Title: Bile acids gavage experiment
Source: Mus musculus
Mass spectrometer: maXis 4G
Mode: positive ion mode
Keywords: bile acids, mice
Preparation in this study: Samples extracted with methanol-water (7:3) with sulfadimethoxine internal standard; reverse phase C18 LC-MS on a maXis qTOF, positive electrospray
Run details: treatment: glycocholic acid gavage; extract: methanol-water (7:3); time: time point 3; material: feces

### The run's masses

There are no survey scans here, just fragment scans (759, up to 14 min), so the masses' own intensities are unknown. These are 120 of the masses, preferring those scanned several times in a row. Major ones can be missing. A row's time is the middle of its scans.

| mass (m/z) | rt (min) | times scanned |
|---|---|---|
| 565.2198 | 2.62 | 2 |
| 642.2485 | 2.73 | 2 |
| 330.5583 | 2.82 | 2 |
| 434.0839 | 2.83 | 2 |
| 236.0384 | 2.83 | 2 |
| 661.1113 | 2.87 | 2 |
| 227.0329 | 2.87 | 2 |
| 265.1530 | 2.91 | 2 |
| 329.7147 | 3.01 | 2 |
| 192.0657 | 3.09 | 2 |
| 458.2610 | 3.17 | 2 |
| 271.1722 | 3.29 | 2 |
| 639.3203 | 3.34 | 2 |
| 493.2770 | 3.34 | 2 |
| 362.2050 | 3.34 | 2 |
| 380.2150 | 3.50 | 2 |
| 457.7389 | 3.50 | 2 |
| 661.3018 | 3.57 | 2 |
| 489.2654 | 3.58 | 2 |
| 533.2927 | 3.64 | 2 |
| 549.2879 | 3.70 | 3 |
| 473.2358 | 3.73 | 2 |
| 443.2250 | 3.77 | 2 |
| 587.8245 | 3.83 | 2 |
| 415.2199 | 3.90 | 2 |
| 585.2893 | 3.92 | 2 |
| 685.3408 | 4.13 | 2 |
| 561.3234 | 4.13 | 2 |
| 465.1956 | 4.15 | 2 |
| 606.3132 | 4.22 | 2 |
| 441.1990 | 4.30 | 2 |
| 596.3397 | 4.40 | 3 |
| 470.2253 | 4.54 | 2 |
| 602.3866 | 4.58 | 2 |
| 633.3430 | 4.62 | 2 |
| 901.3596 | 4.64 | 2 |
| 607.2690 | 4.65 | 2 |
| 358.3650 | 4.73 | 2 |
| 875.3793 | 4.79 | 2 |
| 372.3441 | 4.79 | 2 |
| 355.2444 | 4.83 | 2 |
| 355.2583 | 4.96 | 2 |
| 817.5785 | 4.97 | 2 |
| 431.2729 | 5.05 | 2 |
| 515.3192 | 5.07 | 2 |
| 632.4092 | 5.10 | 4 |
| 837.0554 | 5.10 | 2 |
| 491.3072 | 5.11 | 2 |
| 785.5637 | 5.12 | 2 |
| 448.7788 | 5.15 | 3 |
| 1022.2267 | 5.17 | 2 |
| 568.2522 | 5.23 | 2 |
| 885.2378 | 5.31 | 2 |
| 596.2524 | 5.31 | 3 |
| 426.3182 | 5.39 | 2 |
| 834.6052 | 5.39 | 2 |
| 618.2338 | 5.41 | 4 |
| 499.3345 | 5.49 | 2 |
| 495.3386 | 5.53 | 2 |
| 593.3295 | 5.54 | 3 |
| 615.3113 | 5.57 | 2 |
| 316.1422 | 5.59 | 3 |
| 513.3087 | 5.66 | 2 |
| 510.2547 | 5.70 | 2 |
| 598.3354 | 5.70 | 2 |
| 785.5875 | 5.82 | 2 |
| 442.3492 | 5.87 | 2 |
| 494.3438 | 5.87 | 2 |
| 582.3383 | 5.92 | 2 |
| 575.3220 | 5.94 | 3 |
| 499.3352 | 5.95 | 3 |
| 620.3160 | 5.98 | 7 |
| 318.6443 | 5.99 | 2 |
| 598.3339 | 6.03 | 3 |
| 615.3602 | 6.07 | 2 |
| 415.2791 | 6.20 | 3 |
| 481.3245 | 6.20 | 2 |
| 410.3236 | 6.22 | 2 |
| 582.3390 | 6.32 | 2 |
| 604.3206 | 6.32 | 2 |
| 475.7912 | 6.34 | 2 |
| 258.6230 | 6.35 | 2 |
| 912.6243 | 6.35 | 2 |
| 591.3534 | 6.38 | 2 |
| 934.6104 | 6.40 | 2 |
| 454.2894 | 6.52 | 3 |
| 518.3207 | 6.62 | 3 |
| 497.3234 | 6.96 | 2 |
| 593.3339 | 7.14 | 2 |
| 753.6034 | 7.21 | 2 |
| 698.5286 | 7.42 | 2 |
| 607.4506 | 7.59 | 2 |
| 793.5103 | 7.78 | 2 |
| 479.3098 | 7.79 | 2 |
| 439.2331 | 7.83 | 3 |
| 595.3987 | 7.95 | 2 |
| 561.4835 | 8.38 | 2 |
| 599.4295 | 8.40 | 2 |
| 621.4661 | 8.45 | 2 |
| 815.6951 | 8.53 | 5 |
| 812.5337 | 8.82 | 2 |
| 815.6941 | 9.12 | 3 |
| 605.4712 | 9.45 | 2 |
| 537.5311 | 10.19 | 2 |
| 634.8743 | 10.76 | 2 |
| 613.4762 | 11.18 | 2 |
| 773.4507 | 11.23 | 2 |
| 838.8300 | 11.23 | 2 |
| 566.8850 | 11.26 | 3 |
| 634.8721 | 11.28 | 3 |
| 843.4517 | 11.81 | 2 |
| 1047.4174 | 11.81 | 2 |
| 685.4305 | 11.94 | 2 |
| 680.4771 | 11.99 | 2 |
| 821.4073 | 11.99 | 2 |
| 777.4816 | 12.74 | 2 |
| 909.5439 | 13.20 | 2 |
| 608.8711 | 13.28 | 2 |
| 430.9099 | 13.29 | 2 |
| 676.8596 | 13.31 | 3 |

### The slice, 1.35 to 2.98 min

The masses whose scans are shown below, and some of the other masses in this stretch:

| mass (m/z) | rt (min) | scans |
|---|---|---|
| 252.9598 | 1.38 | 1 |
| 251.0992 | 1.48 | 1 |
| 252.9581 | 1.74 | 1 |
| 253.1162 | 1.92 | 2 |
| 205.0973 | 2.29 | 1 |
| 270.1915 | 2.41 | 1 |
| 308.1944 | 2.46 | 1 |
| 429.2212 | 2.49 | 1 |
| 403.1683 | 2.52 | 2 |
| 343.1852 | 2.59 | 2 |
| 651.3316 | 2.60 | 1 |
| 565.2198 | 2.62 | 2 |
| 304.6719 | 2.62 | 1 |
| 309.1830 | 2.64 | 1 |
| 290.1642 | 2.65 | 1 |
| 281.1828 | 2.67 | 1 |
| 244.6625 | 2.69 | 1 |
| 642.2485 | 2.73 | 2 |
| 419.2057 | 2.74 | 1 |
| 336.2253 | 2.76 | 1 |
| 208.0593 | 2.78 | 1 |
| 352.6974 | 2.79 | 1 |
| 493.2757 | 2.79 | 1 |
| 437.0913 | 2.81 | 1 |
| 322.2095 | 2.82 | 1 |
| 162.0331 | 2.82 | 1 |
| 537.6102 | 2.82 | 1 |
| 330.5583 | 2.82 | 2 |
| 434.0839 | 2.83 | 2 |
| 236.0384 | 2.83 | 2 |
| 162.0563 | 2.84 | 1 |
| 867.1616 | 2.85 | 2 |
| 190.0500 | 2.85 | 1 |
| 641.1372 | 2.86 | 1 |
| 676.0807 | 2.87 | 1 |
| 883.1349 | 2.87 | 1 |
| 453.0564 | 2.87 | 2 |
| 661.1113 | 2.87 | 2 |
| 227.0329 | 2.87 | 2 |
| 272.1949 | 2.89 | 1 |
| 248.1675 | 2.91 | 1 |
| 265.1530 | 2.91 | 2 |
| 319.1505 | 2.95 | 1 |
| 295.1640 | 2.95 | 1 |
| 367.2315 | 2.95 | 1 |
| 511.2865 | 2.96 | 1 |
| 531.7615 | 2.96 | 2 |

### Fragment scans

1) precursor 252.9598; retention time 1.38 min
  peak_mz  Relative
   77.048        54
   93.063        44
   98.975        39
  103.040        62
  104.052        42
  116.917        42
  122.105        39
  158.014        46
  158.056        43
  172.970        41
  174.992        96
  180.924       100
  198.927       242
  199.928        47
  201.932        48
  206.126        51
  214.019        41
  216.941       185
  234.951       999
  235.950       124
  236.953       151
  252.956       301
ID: Likely inorganic or metal-containing ion. A better scan would help confirm this.

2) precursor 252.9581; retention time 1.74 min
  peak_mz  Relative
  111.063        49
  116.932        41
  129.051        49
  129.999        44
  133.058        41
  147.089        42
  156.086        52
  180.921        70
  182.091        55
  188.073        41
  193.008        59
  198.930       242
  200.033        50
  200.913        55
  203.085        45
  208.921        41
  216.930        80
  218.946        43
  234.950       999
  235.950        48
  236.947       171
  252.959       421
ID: Likely inorganic or metal-containing ion. A better scan would help confirm this.

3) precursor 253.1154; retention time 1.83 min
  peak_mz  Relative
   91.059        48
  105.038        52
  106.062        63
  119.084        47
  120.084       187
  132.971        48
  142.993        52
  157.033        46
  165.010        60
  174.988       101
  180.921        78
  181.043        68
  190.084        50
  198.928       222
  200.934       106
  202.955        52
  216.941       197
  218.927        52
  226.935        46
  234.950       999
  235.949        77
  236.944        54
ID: Ion formula probably C12H17N2O4+. A better scan would help confirm this. Some main peaks are unassigned, so the spectrum may be mixed.

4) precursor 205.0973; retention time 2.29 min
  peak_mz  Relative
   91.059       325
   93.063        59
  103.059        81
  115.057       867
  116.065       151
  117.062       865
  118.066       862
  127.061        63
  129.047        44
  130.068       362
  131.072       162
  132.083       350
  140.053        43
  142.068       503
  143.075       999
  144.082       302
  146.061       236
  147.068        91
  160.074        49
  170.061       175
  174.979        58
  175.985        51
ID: Ion formula probably C11H13N2O2+. A better scan would help confirm this. Some main peaks are unassigned, so the spectrum may be mixed.

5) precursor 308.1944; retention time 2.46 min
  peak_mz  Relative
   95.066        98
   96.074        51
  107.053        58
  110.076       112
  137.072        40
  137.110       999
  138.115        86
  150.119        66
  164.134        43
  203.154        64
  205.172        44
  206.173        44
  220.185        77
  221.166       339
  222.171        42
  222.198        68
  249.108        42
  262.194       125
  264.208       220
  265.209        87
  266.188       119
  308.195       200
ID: Ion formula probably C16H26N3O3+. A better scan would help confirm this. Some main peaks are unassigned, so the spectrum may be mixed.

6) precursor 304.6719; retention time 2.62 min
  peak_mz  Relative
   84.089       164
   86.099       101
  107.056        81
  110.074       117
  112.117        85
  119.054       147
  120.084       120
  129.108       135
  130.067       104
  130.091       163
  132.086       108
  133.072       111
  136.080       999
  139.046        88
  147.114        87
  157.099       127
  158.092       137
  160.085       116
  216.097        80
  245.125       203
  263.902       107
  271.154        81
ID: Unassigned.

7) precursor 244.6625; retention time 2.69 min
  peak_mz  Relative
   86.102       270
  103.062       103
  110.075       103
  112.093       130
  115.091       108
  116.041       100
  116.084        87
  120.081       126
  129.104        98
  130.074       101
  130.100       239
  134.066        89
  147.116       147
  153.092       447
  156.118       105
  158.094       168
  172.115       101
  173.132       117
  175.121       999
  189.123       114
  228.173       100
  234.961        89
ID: No annotation.

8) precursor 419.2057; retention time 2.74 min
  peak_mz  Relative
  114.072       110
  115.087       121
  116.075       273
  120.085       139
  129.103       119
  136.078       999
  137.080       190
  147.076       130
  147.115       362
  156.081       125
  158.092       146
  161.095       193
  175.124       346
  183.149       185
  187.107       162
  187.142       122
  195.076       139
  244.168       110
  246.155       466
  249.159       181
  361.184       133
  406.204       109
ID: By mass alone: 156.081 C11H10N+, 129.103 C6H13N2O+, 115.087 C5H11N2O+.

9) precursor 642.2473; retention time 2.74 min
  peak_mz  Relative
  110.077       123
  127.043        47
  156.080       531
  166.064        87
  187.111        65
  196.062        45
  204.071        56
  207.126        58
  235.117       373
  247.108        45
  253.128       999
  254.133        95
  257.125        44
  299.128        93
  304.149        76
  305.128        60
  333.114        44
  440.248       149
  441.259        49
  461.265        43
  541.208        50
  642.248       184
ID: Likely formula C29H35N7O10 ([M+H]+, ion C29H36N7O10+). Class: Polypeptides. A better scan would help confirm this.
Annotated peaks:
  166.064: C12H8N+
  187.111: C13H15O+
  247.108: C13H15N2O3+
  441.259: C23H33N6O3+
  461.265: C26H33N6O2+
  642.248: C29H36N7O10+ precursor
Chance of each structure for C29H35N7O10 [M+H]+:
  O=C(O)CC(NC(=O)C(Cc1ccc(O)cc1)NC(=O)C1CCC(=O)N1)C(=O)N1CCCC1C(=O)NC(Cc1cnc[nH]1)C(=O)O (in silico) (0.20)
  other (0.80)

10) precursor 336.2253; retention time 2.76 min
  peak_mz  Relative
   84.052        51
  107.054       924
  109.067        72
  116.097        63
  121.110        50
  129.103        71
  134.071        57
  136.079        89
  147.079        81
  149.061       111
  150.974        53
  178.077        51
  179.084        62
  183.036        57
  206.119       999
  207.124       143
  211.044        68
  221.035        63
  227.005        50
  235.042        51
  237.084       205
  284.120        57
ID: The ion is C18H30N3O3+. A better scan would help confirm this.

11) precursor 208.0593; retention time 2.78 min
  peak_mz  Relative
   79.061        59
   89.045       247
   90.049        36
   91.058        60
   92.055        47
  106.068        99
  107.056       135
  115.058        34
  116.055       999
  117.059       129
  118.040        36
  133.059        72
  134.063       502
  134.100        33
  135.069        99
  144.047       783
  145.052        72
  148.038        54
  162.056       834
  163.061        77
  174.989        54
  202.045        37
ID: Ion formula probably C10H10NO4+. This ion alone may not settle the call. Some main peaks are unassigned, so the spectrum may be mixed.

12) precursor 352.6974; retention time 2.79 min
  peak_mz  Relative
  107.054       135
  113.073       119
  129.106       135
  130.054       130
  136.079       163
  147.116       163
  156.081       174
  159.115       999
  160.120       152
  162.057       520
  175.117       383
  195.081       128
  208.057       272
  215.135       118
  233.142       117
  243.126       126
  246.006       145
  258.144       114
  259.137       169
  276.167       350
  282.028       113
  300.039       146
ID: Not annotated.

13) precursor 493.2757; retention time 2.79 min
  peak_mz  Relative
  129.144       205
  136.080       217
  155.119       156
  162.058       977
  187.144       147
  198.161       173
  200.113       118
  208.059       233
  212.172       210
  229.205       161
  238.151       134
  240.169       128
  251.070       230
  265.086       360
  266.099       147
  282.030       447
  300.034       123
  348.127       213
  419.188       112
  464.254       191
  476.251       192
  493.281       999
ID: Precursor loses NH3 to 476.251.

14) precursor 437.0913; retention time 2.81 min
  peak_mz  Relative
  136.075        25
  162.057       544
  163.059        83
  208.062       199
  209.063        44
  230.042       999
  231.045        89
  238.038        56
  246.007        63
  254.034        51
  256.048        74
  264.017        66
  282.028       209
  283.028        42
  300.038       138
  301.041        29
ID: Ion formula probably C20H18N2NaO8+.
Annotated peaks:
  208.062: C10H10NO4+
  230.042: C10H9NNaO4+

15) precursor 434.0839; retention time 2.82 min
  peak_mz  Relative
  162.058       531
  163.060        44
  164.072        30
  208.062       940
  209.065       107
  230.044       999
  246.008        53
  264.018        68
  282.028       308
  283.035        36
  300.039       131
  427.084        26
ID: Candidate ion formulas, none certain: C15H20N3O10S+, score 0.35.

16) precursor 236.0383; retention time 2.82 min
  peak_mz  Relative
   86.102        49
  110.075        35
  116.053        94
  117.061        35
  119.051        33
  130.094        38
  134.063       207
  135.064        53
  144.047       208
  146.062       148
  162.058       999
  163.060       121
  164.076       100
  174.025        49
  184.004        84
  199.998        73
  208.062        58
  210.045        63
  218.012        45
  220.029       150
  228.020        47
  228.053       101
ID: Candidate ion formulas, none certain: C8H14NO3S2+, score 0.18.

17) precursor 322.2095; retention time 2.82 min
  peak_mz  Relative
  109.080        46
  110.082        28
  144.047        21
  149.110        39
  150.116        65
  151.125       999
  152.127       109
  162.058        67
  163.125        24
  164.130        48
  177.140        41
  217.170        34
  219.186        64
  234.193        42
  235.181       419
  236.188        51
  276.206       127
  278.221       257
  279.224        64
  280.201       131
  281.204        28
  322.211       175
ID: Precursor loses C2H2O to 280.201, CO2 to 278.221, CH2O2 to 276.206.

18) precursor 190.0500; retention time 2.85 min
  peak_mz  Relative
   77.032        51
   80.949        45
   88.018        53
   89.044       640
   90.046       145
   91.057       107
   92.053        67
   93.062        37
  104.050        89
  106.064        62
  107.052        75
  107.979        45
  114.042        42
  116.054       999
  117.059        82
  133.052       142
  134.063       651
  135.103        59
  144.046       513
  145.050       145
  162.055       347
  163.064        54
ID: Ion formula probably C10H8NO3+. This ion alone may not settle the call. Some main peaks are unassigned, so the spectrum may be mixed.

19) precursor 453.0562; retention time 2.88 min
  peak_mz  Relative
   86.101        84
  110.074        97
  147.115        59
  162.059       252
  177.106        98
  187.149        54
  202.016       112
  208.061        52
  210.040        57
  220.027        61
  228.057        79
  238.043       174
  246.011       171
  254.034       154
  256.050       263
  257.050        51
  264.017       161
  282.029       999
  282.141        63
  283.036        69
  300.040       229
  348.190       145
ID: Candidate ion formulas, none certain: C18H17N2O10S+, score 0.28.

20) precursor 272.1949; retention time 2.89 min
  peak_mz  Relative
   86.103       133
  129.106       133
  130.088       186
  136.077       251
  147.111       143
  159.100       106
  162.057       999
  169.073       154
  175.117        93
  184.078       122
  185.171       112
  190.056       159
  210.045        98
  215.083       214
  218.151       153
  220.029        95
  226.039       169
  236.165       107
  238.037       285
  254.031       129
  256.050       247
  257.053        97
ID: No confident match or formula.

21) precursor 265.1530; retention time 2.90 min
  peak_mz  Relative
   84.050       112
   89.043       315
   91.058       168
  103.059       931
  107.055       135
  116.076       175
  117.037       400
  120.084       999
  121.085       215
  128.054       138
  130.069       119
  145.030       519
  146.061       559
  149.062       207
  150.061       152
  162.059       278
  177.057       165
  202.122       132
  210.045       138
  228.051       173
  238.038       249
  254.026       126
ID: Likely formula C14H20N2O3 ([M+H]+, ion C14H21N2O3+). Some main peaks are unassigned, so the spectrum may be mixed.

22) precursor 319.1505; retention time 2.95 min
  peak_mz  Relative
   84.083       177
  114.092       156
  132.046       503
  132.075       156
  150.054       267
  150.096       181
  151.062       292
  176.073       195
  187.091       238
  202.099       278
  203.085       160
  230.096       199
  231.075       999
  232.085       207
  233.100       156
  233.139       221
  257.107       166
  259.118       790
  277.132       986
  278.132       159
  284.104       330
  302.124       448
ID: Likely formula C14H18N6O3 ([M+H]+, ion C14H19N6O3+).
Annotated peaks:
  114.092: C6H12NO+
  132.046: C8H6NO+
  151.062: C6H7N4O+
  233.139: C12H17N4O+
  259.118: C13H15N4O2+
  302.124: C14H16N5O3+

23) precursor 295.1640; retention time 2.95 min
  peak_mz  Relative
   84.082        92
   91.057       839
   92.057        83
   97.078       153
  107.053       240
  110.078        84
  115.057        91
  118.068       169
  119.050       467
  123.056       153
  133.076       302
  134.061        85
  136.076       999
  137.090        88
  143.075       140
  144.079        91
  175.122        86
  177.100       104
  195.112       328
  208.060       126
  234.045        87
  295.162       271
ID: Likely formula C15H22N2O4 ([M+H]+, ion C15H23N2O4+).
Annotated peaks:
  84.082: C5H10N+
  119.050: C8H7O+
  123.056: C6H7N2O+
  133.076: C8H9N2+
  134.061: C8H8NO+
  136.076: C8H10NO+
  175.122: C11H15N2+
  195.112: C10H15N2O2+
  208.060: C10H10NO4+
  295.162: C15H23N2O4+ precursor

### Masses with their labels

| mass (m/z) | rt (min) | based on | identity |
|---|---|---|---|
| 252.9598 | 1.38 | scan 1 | probably an inorganic or metal-containing ion |
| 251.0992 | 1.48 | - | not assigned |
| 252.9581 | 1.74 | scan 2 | probably an inorganic or metal-containing ion |
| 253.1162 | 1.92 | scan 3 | tentatively C12H17N2O4+ (the spectrum may be mixed) |
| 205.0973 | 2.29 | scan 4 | tentatively C11H13N2O2+ (the spectrum may be mixed) |
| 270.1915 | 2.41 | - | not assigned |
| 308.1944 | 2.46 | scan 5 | tentatively C16H26N3O3+ (the spectrum may be mixed) |
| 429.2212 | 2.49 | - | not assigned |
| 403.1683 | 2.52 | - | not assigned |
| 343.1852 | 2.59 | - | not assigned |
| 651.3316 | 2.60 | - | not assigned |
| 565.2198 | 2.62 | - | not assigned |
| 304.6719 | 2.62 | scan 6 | not assigned |
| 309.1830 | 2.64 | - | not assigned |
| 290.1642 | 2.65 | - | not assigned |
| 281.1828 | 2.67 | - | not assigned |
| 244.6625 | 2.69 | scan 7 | not assigned |
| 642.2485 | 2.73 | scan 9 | probably C29H35N7O10 [M+H]+ |
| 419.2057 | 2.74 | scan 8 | not assigned |
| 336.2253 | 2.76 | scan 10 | probably C18H30N3O3+ |
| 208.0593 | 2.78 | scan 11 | tentatively C10H10NO4+ (the spectrum may be mixed) |
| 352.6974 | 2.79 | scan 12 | not assigned |
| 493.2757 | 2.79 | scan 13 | not assigned |
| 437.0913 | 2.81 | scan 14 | tentatively C20H18N2NaO8+ |
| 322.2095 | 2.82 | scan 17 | not assigned |
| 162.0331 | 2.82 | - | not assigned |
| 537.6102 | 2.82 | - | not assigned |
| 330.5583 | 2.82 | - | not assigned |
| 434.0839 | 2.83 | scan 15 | not assigned |
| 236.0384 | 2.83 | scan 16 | not assigned |
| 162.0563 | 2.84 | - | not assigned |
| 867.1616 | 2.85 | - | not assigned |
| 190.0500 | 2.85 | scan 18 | tentatively C10H8NO3+ (the spectrum may be mixed) |
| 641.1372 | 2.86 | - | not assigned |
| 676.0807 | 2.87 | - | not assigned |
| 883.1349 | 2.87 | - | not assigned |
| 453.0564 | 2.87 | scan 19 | not assigned |
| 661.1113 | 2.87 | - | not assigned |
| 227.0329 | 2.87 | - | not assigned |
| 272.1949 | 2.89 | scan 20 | not assigned |
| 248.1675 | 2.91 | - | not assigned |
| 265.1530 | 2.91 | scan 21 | probably C14H20N2O3 [M+H]+ (the spectrum may be mixed) |
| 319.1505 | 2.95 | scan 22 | probably C14H18N6O3 [M+H]+ |
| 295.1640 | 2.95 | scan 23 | probably C15H22N2O4 [M+H]+ |
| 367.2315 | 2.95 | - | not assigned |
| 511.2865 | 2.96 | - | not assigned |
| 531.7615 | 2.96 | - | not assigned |